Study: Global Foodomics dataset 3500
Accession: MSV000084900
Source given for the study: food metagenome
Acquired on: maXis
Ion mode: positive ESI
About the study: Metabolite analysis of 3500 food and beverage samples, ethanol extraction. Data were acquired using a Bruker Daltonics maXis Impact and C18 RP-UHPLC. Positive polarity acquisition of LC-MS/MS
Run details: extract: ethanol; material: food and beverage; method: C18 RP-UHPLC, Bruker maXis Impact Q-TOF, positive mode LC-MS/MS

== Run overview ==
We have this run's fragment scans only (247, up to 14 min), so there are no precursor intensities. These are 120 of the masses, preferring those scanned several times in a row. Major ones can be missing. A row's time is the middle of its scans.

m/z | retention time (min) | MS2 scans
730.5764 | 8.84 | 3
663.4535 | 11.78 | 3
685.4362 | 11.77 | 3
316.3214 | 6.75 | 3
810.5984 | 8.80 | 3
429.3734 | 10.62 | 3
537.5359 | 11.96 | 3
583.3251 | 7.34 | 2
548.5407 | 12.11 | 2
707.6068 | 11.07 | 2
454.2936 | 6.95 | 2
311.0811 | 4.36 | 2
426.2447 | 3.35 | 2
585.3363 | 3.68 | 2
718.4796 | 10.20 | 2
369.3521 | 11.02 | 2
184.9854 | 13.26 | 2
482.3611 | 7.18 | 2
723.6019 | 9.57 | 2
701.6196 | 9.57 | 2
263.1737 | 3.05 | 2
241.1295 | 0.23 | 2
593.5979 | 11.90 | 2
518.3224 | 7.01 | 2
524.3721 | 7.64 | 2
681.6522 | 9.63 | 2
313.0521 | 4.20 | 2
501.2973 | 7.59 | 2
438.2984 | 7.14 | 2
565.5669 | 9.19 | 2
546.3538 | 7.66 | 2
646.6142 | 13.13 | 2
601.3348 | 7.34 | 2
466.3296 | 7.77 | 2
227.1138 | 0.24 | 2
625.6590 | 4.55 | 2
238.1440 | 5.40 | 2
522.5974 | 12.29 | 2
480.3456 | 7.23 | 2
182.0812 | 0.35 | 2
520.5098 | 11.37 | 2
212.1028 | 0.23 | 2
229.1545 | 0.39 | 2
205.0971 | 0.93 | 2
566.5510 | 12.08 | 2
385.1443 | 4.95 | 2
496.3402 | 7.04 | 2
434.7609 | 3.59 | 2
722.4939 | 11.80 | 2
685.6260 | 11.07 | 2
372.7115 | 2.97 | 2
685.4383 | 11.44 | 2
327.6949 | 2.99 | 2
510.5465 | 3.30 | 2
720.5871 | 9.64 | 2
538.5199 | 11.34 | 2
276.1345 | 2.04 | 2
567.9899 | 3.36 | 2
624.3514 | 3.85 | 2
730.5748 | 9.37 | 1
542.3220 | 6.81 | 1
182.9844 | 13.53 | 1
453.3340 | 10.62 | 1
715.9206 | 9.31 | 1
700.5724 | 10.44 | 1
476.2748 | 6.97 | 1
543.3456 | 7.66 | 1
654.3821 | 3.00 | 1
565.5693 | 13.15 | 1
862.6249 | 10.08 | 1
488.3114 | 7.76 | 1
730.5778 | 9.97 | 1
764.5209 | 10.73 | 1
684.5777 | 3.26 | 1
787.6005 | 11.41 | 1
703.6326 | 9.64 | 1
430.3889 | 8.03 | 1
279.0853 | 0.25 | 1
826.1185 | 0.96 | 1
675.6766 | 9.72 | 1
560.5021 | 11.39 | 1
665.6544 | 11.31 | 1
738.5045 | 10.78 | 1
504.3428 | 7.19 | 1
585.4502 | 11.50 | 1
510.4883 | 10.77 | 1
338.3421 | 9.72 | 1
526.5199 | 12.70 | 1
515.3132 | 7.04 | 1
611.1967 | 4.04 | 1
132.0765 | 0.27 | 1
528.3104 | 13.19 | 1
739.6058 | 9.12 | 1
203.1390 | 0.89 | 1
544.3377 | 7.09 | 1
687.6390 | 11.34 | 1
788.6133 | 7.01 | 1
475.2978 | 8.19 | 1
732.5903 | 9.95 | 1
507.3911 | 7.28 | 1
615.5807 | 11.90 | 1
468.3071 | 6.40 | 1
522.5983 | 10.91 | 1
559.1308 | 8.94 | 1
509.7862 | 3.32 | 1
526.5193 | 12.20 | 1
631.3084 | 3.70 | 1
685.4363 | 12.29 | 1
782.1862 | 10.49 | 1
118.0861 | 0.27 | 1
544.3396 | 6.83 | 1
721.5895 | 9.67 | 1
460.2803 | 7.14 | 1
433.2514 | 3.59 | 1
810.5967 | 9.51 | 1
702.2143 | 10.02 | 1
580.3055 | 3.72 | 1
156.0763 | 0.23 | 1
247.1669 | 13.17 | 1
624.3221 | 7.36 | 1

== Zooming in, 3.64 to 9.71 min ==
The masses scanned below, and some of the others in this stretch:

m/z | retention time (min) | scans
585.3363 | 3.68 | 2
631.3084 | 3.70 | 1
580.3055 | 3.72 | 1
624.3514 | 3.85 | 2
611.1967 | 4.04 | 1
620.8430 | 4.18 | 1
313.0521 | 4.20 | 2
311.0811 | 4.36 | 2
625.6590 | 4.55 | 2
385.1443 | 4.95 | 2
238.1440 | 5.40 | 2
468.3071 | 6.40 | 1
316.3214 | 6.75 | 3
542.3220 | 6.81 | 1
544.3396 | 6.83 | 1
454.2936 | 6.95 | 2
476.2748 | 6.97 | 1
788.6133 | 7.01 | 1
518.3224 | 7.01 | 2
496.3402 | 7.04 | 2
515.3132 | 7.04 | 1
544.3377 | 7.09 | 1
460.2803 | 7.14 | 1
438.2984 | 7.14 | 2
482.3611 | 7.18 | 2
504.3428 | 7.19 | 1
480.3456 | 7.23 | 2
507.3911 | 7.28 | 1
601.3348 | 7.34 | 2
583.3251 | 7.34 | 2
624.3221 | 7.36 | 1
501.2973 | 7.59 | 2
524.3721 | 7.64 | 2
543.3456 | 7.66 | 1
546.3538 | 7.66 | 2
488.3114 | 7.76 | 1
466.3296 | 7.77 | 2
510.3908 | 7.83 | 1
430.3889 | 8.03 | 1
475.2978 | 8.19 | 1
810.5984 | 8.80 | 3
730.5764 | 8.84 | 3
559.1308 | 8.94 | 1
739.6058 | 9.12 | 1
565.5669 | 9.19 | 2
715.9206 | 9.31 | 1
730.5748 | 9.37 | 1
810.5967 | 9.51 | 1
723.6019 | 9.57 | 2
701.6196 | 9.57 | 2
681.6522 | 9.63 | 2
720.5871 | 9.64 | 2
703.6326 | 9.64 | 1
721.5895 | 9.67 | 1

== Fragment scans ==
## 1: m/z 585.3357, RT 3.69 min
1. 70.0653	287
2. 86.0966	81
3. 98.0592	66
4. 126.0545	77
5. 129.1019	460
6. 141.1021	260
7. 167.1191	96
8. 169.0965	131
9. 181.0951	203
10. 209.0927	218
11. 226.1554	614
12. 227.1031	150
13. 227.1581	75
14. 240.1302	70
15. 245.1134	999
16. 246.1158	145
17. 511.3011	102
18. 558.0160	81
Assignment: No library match. No confident formula. Small ions: 141.1021 C7H13N2O+, 86.0966 C5H12N+, 70.0653 C4H8N+.

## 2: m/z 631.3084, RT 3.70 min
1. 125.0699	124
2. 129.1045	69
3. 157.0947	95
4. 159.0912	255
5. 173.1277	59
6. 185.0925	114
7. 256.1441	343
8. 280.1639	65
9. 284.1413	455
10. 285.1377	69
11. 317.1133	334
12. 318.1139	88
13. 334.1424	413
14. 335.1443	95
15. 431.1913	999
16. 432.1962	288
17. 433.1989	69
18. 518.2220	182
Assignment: Ion formula probably C30H43N6O9+. This scan alone may not settle the call. (p = 0.71).
Peak formulas, by exact mass:
- 518.2220 C24H32N5O8+ (C6H11NO lost)
- 431.1913 C21H27N4O6+
- 285.1377 C20H17N2+
- 284.1413 C18H20O3+•
- 256.1441 C15H18N3O+
- 185.0925 C8H13N2O3+
- 173.1277 C8H17N2O2+
- 159.0912 C10H11N2+
Chance of each structure for C30H42N6O9 [M+H]+:
- 14% CC(C)C(NC(=O)C(CC(=O)O)NC(=O)C1CCCN1C(=O)C1CCCN1C(=O)C(N)Cc1ccccc1)C(=O)NCC(=O)O (in silico)
- 86% none of these

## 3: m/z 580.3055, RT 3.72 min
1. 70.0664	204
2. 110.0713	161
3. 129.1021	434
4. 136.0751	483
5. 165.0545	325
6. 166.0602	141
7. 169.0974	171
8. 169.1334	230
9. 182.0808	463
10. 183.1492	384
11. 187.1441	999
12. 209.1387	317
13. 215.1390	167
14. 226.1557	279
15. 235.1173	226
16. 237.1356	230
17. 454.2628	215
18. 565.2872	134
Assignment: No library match. Formula candidates: C29H46N3O7S+, score 0.13. Small ions: 169.0974 C8H13N2O2+, 129.1021 C6H13N2O+, 110.0713 C5H8N3+.

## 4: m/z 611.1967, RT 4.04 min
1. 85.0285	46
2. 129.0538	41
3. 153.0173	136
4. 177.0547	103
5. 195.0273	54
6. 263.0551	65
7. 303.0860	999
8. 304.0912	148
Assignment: [M+H]+ of C28H34O15; a weak lead is Hesperidin, COc1ccc(C2CC(=O)c3c(O)cc(OC4OC(COC5OC(C)C(O)C(O)C5O)C(O)C(O)C4O)cc3O2)cc1O or something close to it. (p = 0.52).
Peak formulas, by exact mass:
- 303.0860 C16H15O6+
- 263.0551 C13H11O6+
- 177.0547 C10H9O3+
- 153.0173 C7H5O4+
- 129.0538 C6H9O3+
- 85.0285 C4H5O2+

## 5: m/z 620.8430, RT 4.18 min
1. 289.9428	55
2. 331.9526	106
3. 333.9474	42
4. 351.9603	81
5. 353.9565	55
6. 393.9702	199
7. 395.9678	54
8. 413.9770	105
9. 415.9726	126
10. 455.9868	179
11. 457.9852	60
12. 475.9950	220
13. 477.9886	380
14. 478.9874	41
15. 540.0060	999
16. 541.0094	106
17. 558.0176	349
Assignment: Reads as inorganic or metal-containing ion. (p = 0.80)

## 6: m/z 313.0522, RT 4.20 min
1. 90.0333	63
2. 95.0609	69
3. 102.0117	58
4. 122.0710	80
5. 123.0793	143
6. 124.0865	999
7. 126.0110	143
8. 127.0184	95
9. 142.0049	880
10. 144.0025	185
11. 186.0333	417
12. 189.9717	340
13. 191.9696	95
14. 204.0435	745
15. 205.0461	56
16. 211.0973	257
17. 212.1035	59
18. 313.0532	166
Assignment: Tentatively Cc1cc(C)nc(NS(=O)(=O)c2ccc(N)c(Cl)c2)n1 (C12H13ClN4O2S, [M+H]+). (p = 0.65).
Peak formulas, by exact mass:
- 313.0532 precursor
- 211.0973 C12H11N4+
- 189.9717 C6H5ClNO2S+ (C6H9N3 lost)
- 186.0333 C6H8N3O2S+ (C6H6ClN lost)
- 142.0049 C6H5ClNO+ (C6H9N3OS lost)
- 126.0110 C6H5ClN+ (C6H9N3O2S lost)
- 124.0865 C6H10N3+ (C6H4ClNO2S lost)
- 123.0793 C6H9N3+•
- 122.0710 C6H8N3+ (C6H6ClNO2S lost)
- 95.0609 C5H7N2+
- 90.0333 C6H4N+
Chance of each structure for C12H13ClN4O2S [M+H]+:
- 65% Cc1cc(C)nc(NS(=O)(=O)c2ccc(N)c(Cl)c2)n1
- 5% Cc1cc(C)nc(NS(=O)(=O)c2ccc(N)cc2Cl)n1
- 30% none of these

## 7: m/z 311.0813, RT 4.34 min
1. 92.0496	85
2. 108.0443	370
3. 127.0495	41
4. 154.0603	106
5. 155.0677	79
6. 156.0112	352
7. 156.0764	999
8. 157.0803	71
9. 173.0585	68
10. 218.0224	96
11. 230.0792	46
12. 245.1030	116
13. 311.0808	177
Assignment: [M+H]+ of C12H14N4O4S, probably Sulfadimethoxine, COc1cc(NS(=O)(=O)c2ccc(N)cc2)nc(OC)n1. (p = 0.79). Class: Benzene and substituted derivatives.
Peak formulas, by exact mass:
- 311.0808 precursor
- 245.1030 C12H13N4O2+ (H2O2S lost)
- 218.0224 C6H8N3O4S+ (piece *S(=O)(=O)Nc1cc(OC)nc(OC)n1)
- 156.0764 C6H10N3O2+ (piece *Nc1cc(OC)nc(OC)n1)
- 156.0112 C6H6NO2S+ (piece *S(=O)(=O)c1ccc(N)cc1)
- 154.0603 C6H8N3O2+ (piece *Nc1cc(OC)nc(OC)n1)
- 127.0495 C5H7N2O2+ (C7H8N2O2S lost)
- 108.0443 C6H6NO+
- 92.0496 C6H6N+ (piece *c1ccc(N)cc1)
Chance of each structure for C12H14N4O4S [M+H]+:
- 79% Sulfadimethoxine, COc1cc(NS(=O)(=O)c2ccc(N)cc2)nc(OC)n1
- 9% sulphamoprine, COc1cc(OC)nc(NS(=O)(=O)c2ccc(N)cc2)n1
- 5% Sulfadoxine, COc1ncnc(NS(=O)(=O)c2ccc(N)cc2)c1OC
- 7% none of these

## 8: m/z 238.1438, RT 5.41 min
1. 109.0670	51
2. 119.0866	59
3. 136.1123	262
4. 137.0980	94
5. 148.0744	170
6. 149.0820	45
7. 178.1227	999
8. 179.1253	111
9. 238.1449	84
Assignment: Ion C13H20NO3+, likely [M+H]+ of C13H19NO3; structure open. This scan alone may not settle the call. (p = 0.83).
Peak formulas, by exact mass:
- 238.1449 precursor
- 178.1227 C11H16NO+ (C2H4O2 lost)
- 136.1123 C9H14N+ (C4H6O3 lost)

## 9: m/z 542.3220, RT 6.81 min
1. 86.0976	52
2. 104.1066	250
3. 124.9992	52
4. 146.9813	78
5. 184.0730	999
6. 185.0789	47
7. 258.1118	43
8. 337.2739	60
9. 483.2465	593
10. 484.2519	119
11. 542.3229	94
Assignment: Ion formula probably C26H50NNaO7P+. (p = 0.87).
Peak formulas, by exact mass:
- 542.3229 precursor
- 483.2465 C23H41NaO7P+ (C3H9N lost)
- 337.2739 C21H37O3+
- 258.1118 C15H16NO3+
- 146.9813 C2H5NaO4P+
- 104.1066 C5H14NO+

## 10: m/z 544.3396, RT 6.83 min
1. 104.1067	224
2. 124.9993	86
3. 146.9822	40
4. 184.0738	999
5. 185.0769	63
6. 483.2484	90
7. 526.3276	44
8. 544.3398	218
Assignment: Likely the lipid LPC 20:4 (C28H50NO7P, [M+H]+). (p = 0.88).
Peak formulas, by exact mass:
- 544.3398 precursor
- 526.3276 C28H49NO6P+ (H2O lost)
- 184.0738 C5H15NO4P+
- 124.9993 C2H6O4P+
- 104.1067 C5H14NO+

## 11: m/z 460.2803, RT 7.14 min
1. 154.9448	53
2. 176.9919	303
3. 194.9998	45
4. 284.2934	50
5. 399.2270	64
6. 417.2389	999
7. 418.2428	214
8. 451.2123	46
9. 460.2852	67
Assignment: Tentatively the lipid LPE O-16:1 (C21H44NO6P, [M+Na]+). (p = 0.54).
Peak formulas, by exact mass:
- 417.2389 C19H39NaO6P+ (C2H5N lost)
- 399.2270 C19H37NaO5P+ (C2H7NO lost)
- 284.2934 C18H38NO+ (C3H6NaO5P lost)
- 176.9919 C3H7NaO5P+

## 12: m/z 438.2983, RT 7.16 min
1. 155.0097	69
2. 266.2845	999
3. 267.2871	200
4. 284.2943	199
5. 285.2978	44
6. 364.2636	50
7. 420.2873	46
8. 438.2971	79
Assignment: Comes out with scan 11, and together they fit one molecule, C21H44NO6P, as [M+Na]+ there and [M+H]+ here. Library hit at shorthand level: LPE O-16:1 | C21H44NO6P | [M+H]+.
Peak formulas, by exact mass:
- 438.2971 precursor
- 420.2873 C21H43NO5P+ (H2O lost)
- 284.2943 C18H38NO+ (C3H7O5P lost)
- 266.2845 C18H36N+ (C3H9O6P lost)
- 155.0097 C3H8O5P+

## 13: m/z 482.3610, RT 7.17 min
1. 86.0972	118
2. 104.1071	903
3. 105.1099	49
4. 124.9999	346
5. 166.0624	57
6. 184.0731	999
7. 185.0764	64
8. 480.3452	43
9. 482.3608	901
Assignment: C24H52NO6P, seen as [M+H]+: LPC O-16:0.
Peak formulas, by exact mass:
- 482.3608 precursor
- 184.0731 C5H15NO4P+
- 166.0624 C5H13NO3P+
- 124.9999 C2H6O4P+
- 104.1071 C5H14NO+
- 86.0972 C5H12N+

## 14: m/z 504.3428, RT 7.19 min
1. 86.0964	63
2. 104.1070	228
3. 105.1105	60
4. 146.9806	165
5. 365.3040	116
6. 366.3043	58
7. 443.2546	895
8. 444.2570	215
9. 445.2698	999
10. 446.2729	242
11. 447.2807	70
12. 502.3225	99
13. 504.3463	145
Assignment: Comes out with scan 13, and the two masses fit one molecule, C24H52NO6P, as [M+H]+ there and [M+Na]+ here. Tentatively the lipid LPC O-16:0 (C24H52NO6P, [M+Na]+).

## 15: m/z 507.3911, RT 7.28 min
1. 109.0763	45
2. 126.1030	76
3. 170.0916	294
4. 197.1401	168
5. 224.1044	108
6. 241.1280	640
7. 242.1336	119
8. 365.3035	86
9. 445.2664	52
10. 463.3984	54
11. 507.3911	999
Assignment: The ion is C28H51N4O4+.

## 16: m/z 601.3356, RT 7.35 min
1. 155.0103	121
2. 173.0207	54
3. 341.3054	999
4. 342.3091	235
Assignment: Likely the lipid LPI 18:0 (C27H53O12P, [M+H]+). (p = 0.78).
Peak formulas, by exact mass:
- 341.3054 C21H41O3+
- 173.0207 C3H10O6P+
- 155.0103 C3H8O5P+

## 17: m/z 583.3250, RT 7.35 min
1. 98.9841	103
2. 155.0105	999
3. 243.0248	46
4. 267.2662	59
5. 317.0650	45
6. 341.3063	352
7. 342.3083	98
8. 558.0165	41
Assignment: Likely the lipid LPI 18:0 (C27H53O12P, [M+H-H2O]+). This scan alone may not settle the call. (p = 0.74).
Peak formulas, by exact mass:
- 341.3063 C21H41O3+
- 155.0105 C3H8O5P+
- 98.9841 H4O4P+

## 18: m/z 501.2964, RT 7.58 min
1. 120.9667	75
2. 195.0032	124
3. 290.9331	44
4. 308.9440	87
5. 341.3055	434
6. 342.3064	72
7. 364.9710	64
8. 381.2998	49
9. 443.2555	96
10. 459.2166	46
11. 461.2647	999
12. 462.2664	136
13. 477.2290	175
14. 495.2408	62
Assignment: Ion formula probably C24H47NaO7P+. Another ion of the same compound would help confirm this. (p = 0.84).
Peak formulas, by exact mass:
- 381.2998 C23H41O4+
- 341.3055 C21H41O3+ (C3H6NaO4P lost)
- 195.0032 C3H9NaO6P+

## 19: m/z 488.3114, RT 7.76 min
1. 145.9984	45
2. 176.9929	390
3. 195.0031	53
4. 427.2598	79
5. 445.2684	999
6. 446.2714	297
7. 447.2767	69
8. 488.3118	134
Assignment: Likely the lipid LPE O-18:1 (C23H48NO6P, [M+Na]+). (p = 0.72).
Peak formulas, by exact mass:
- 488.3118 precursor
- 445.2684 C21H43NaO6P+ (C2H5N lost)
- 427.2598 C21H41NaO5P+ (C2H7NO lost)
- 195.0031 C3H9NaO6P+
- 176.9929 C3H7NaO5P+
- 145.9984 C2H6NNaO3P+

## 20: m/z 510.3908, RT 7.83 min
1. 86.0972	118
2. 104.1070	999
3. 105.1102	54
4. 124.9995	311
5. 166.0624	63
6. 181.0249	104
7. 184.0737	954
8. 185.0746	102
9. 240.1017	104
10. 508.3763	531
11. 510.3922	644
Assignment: Ion C26H57NO6P+, likely [M+H]+ of C26H56NO6P; structure open. (p = 0.98).
Peak formulas, by exact mass:
- 510.3922 precursor
- 184.0737 C5H15NO4P+
- 166.0624 C5H13NO3P+
- 124.9995 C2H6O4P+
- 104.1070 C5H14NO+
- 86.0972 C5H12N+

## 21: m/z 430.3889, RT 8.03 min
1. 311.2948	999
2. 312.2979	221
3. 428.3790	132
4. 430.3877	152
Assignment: [M]+ of C25H52NO4; a weak lead is bis(2-hydroxyethyl)-methyl-(2-octadecanoyloxyethyl)azanium, CCCCCCCCCCCCCCCCCC(=O)OCC[N+](C)(CCO)CCO or something close to it. (p = 0.62).
Peak formulas, by exact mass:
- 430.3877 precursor
- 311.2948 C20H39O2+ (C5H13NO2 lost)

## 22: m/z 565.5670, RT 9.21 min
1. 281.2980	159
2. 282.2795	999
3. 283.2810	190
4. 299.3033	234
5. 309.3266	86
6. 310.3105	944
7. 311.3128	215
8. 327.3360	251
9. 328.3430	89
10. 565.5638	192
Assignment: [M+H]+ of C36H72N2O2; a weak lead is N-[2-(hexadecanoylamino)ethyl]octadecanamide, CCCCCCCCCCCCCCCCCC(=O)NCCNC(=O)CCCCCCCCCCCCCCC or something close to it. (p = 0.52).
Peak formulas, by exact mass:
- 565.5638 precursor
- 327.3360 C20H43N2O+
- 310.3105 C20H40NO+
- 309.3266 C20H41N2+
- 282.2795 C18H36NO+
Chance of each structure for C36H72N2O2 [M+H]+:
- 43% N-[2-(hexadecanoylamino)ethyl]octadecanamide, CCCCCCCCCCCCCCCCCC(=O)NCCNC(=O)CCCCCCCCCCCCCCC
- 57% none of these

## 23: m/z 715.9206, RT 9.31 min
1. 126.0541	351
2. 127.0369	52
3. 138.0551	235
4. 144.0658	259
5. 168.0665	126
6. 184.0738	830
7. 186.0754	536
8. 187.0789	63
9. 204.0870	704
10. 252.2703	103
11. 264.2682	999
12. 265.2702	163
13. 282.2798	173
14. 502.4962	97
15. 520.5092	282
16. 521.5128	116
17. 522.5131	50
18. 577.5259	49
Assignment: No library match. No confident formula. Small ions: 144.0658 C6H10NO3+, 138.0551 C7H8NO2+.

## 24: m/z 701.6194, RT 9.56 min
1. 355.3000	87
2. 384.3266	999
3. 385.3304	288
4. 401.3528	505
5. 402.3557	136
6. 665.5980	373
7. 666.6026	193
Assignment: Ion formula probably C44H81N2O4+. (p = 0.67).
Peak formulas, by exact mass:
- 666.6026 C44H78N2O2+•
- 665.5980 C44H77N2O2+ (2 H2O lost)
- 401.3528 C26H45N2O+
- 384.3266 C26H42NO+
- 355.3000 C25H39O+
Chance of each structure for C44H80N2O4 [M+H]+:
- 28% CCCCCCC(O)CCCCCCCCCCC(=O)NCc1cccc(CNC(=O)CCCCCCCCCCC(O)CCCCCC)c1
- 17% CCCCCCC(O)CCCCCCCCCCC(=O)NCc1ccc(CNC(=O)CCCCCCCCCCC(O)CCCCCC)cc1
- 3% CCCCCCCC(O)CCCCCCCCCC(=O)NCc1cccc(CNC(=O)CCCCCCCCCC(O)CCCCCCC)c1
- 52% none of these

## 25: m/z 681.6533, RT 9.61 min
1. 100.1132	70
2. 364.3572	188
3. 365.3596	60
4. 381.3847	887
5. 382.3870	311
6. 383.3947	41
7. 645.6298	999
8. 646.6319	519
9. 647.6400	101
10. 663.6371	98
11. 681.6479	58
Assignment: [M+H]+ of C42H84N2O4; a weak lead is CCCCCCC(O)CCCCCCCCCCC(=O)NCCCCCCNC(=O)CCCCCCCCCCC(O)CCCCCC or something close to it. (p = 0.51).
Peak formulas, by exact mass:
- 681.6479 precursor
- 663.6371 C42H83N2O3+ (H2O lost)
- 645.6298 C42H81N2O2+ (2 H2O lost)
- 381.3847 C24H49N2O+
- 364.3572 C24H46NO+

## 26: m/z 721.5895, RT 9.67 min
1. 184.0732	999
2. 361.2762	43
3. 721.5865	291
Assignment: Ion C39H82N2O7P+, likely [M+H]+ of C39H81N2O7P; structure open. (p = 0.74).
Peak formulas, by exact mass:
- 721.5865 precursor
- 184.0732 C5H15NO4P+

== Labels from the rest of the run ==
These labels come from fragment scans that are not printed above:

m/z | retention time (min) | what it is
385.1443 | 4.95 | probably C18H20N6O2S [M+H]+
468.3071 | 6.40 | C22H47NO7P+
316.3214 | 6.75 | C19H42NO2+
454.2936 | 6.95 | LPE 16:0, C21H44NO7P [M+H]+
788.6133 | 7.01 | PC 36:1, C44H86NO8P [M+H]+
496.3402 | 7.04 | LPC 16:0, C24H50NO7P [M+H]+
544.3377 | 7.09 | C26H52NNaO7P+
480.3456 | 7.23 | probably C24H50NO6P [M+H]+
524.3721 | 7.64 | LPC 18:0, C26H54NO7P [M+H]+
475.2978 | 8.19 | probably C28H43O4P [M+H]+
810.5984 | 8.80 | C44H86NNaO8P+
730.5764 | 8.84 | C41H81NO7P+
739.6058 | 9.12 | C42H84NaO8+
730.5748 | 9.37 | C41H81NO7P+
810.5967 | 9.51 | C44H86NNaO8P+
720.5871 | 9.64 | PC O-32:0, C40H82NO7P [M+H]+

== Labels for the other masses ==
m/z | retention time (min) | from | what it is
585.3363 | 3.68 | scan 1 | unlabelled
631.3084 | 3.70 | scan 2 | tentatively C30H43N6O9+
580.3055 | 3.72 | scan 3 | unlabelled
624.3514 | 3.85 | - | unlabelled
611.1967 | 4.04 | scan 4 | tentatively Hesperidin or an isomer, C28H34O15 [M+H]+
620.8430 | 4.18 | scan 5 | probably an inorganic or metal-containing ion
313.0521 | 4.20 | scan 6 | tentatively Cc1cc(C)nc(NS(=O)(=O)c2ccc(N)c(Cl)c2)n1, C12H13ClN4O2S [M+H]+, often an added standard
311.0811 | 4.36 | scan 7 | likely Sulfadimethoxine, C12H14N4O4S [M+H]+, often an added standard
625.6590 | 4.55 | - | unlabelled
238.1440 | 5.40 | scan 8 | probably C13H19NO3 [M+H]+
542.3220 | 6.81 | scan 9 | tentatively C26H50NNaO7P+
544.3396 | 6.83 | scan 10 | likely LPC 20:4, C28H50NO7P [M+H]+
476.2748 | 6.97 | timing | probably [M+Na]+ of the molecule that gives 454.2936 (LPE 16:0)
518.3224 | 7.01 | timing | probably [M+Na]+ of the molecule that gives 496.3402 (LPC 16:0)
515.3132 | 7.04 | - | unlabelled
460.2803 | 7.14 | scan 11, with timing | probably [M+Na]+ of the molecule that gives 438.2984 (putatively LPE O-16:1)
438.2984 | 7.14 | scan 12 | putatively LPE O-16:1, C21H44NO6P [M+H]+
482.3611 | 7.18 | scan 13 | putatively LPC O-16:0, C24H52NO6P [M+H]+
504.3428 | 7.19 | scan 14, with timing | probably [M+Na]+ of the molecule that gives 482.3611 (putatively LPC O-16:0)
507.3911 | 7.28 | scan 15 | probably C28H51N4O4+
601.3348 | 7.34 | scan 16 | likely LPI 18:0, C27H53O12P [M+H]+
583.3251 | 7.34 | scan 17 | likely LPI 18:0, C27H53O12P [M+H-H2O]+
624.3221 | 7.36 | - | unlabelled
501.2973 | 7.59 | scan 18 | tentatively C24H47NaO7P+
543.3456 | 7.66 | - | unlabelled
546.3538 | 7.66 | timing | probably [M+Na]+ of the molecule that gives 524.3721 (LPC 18:0)
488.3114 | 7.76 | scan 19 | likely LPE O-18:1, C23H48NO6P [M+Na]+
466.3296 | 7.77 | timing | probably [M+H]+ of the molecule that gives 488.3114 (likely LPE O-18:1)
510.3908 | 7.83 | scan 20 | probably C26H56NO6P [M+H]+
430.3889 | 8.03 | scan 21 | tentatively bis(2-hydroxyethyl)-methyl-(2-octadecanoyloxyethyl)azanium or an isomer, C25H52NO4 [M]+, usually a lab contaminant
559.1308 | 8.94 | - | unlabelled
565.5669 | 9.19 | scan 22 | tentatively N-[2-(hexadecanoylamino)ethyl]octadecanamide or an isomer, C36H72N2O2 [M+H]+, usually a lab contaminant
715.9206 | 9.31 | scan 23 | unlabelled
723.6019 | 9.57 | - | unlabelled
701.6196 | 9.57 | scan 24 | tentatively C44H81N2O4+
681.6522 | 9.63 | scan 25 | tentatively CCCCCCC(O)CCCCCCCCCCC(=O)NCCCCCCNC(=O)CCCCCCCCCCC(O)CCCCCC or an isomer, C42H84N2O4 [M+H]+, usually a lab contaminant
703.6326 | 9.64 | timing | probably [M+Na]+ of the molecule that gives 681.6522 (C42H84N2O4), usually a lab contaminant
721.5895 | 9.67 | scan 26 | probably C39H81N2O7P [M+H]+

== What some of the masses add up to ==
- At 6.95 min, 2 masses probably come from one molecule, LPE 16:0 (C21H44NO7P): 454.2936 [M+H]+ and 476.2748 [M+Na]+.
- At 7.04 min, 2 masses probably come from one molecule, LPC 16:0 (C24H50NO7P): 496.3402 [M+H]+ and 518.3224 [M+Na]+.
- At 7.14 min, 2 masses probably come from one molecule, putatively LPE O-16:1 (C21H44NO6P): 438.2984 [M+H]+ and 460.2803 [M+Na]+.
- At 7.18 min, 2 masses probably come from one molecule, putatively LPC O-16:0 (C24H52NO6P): 482.3611 [M+H]+ and 504.3428 [M+Na]+.
- At 7.64 min, 2 masses probably come from one molecule, LPC 18:0 (C26H54NO7P): 524.3721 [M+H]+ and 546.3538 [M+Na]+.
- At 7.76 min, 2 masses probably come from one molecule, likely LPE O-18:1 (C23H48NO6P): 488.3114 [M+Na]+ and 466.3296 [M+H]+.
- At 9.63 min, 2 masses probably come from one molecule, tentatively CCCCCCC(O)CCCCCCCCCCC(=O)NCCCCCCNC(=O)CCCCCCCCCCC(O)CCCCCC or an isomer (C42H84N2O4), usually a lab contaminant: 681.6522 [M+H]+ and 703.6326 [M+Na]+.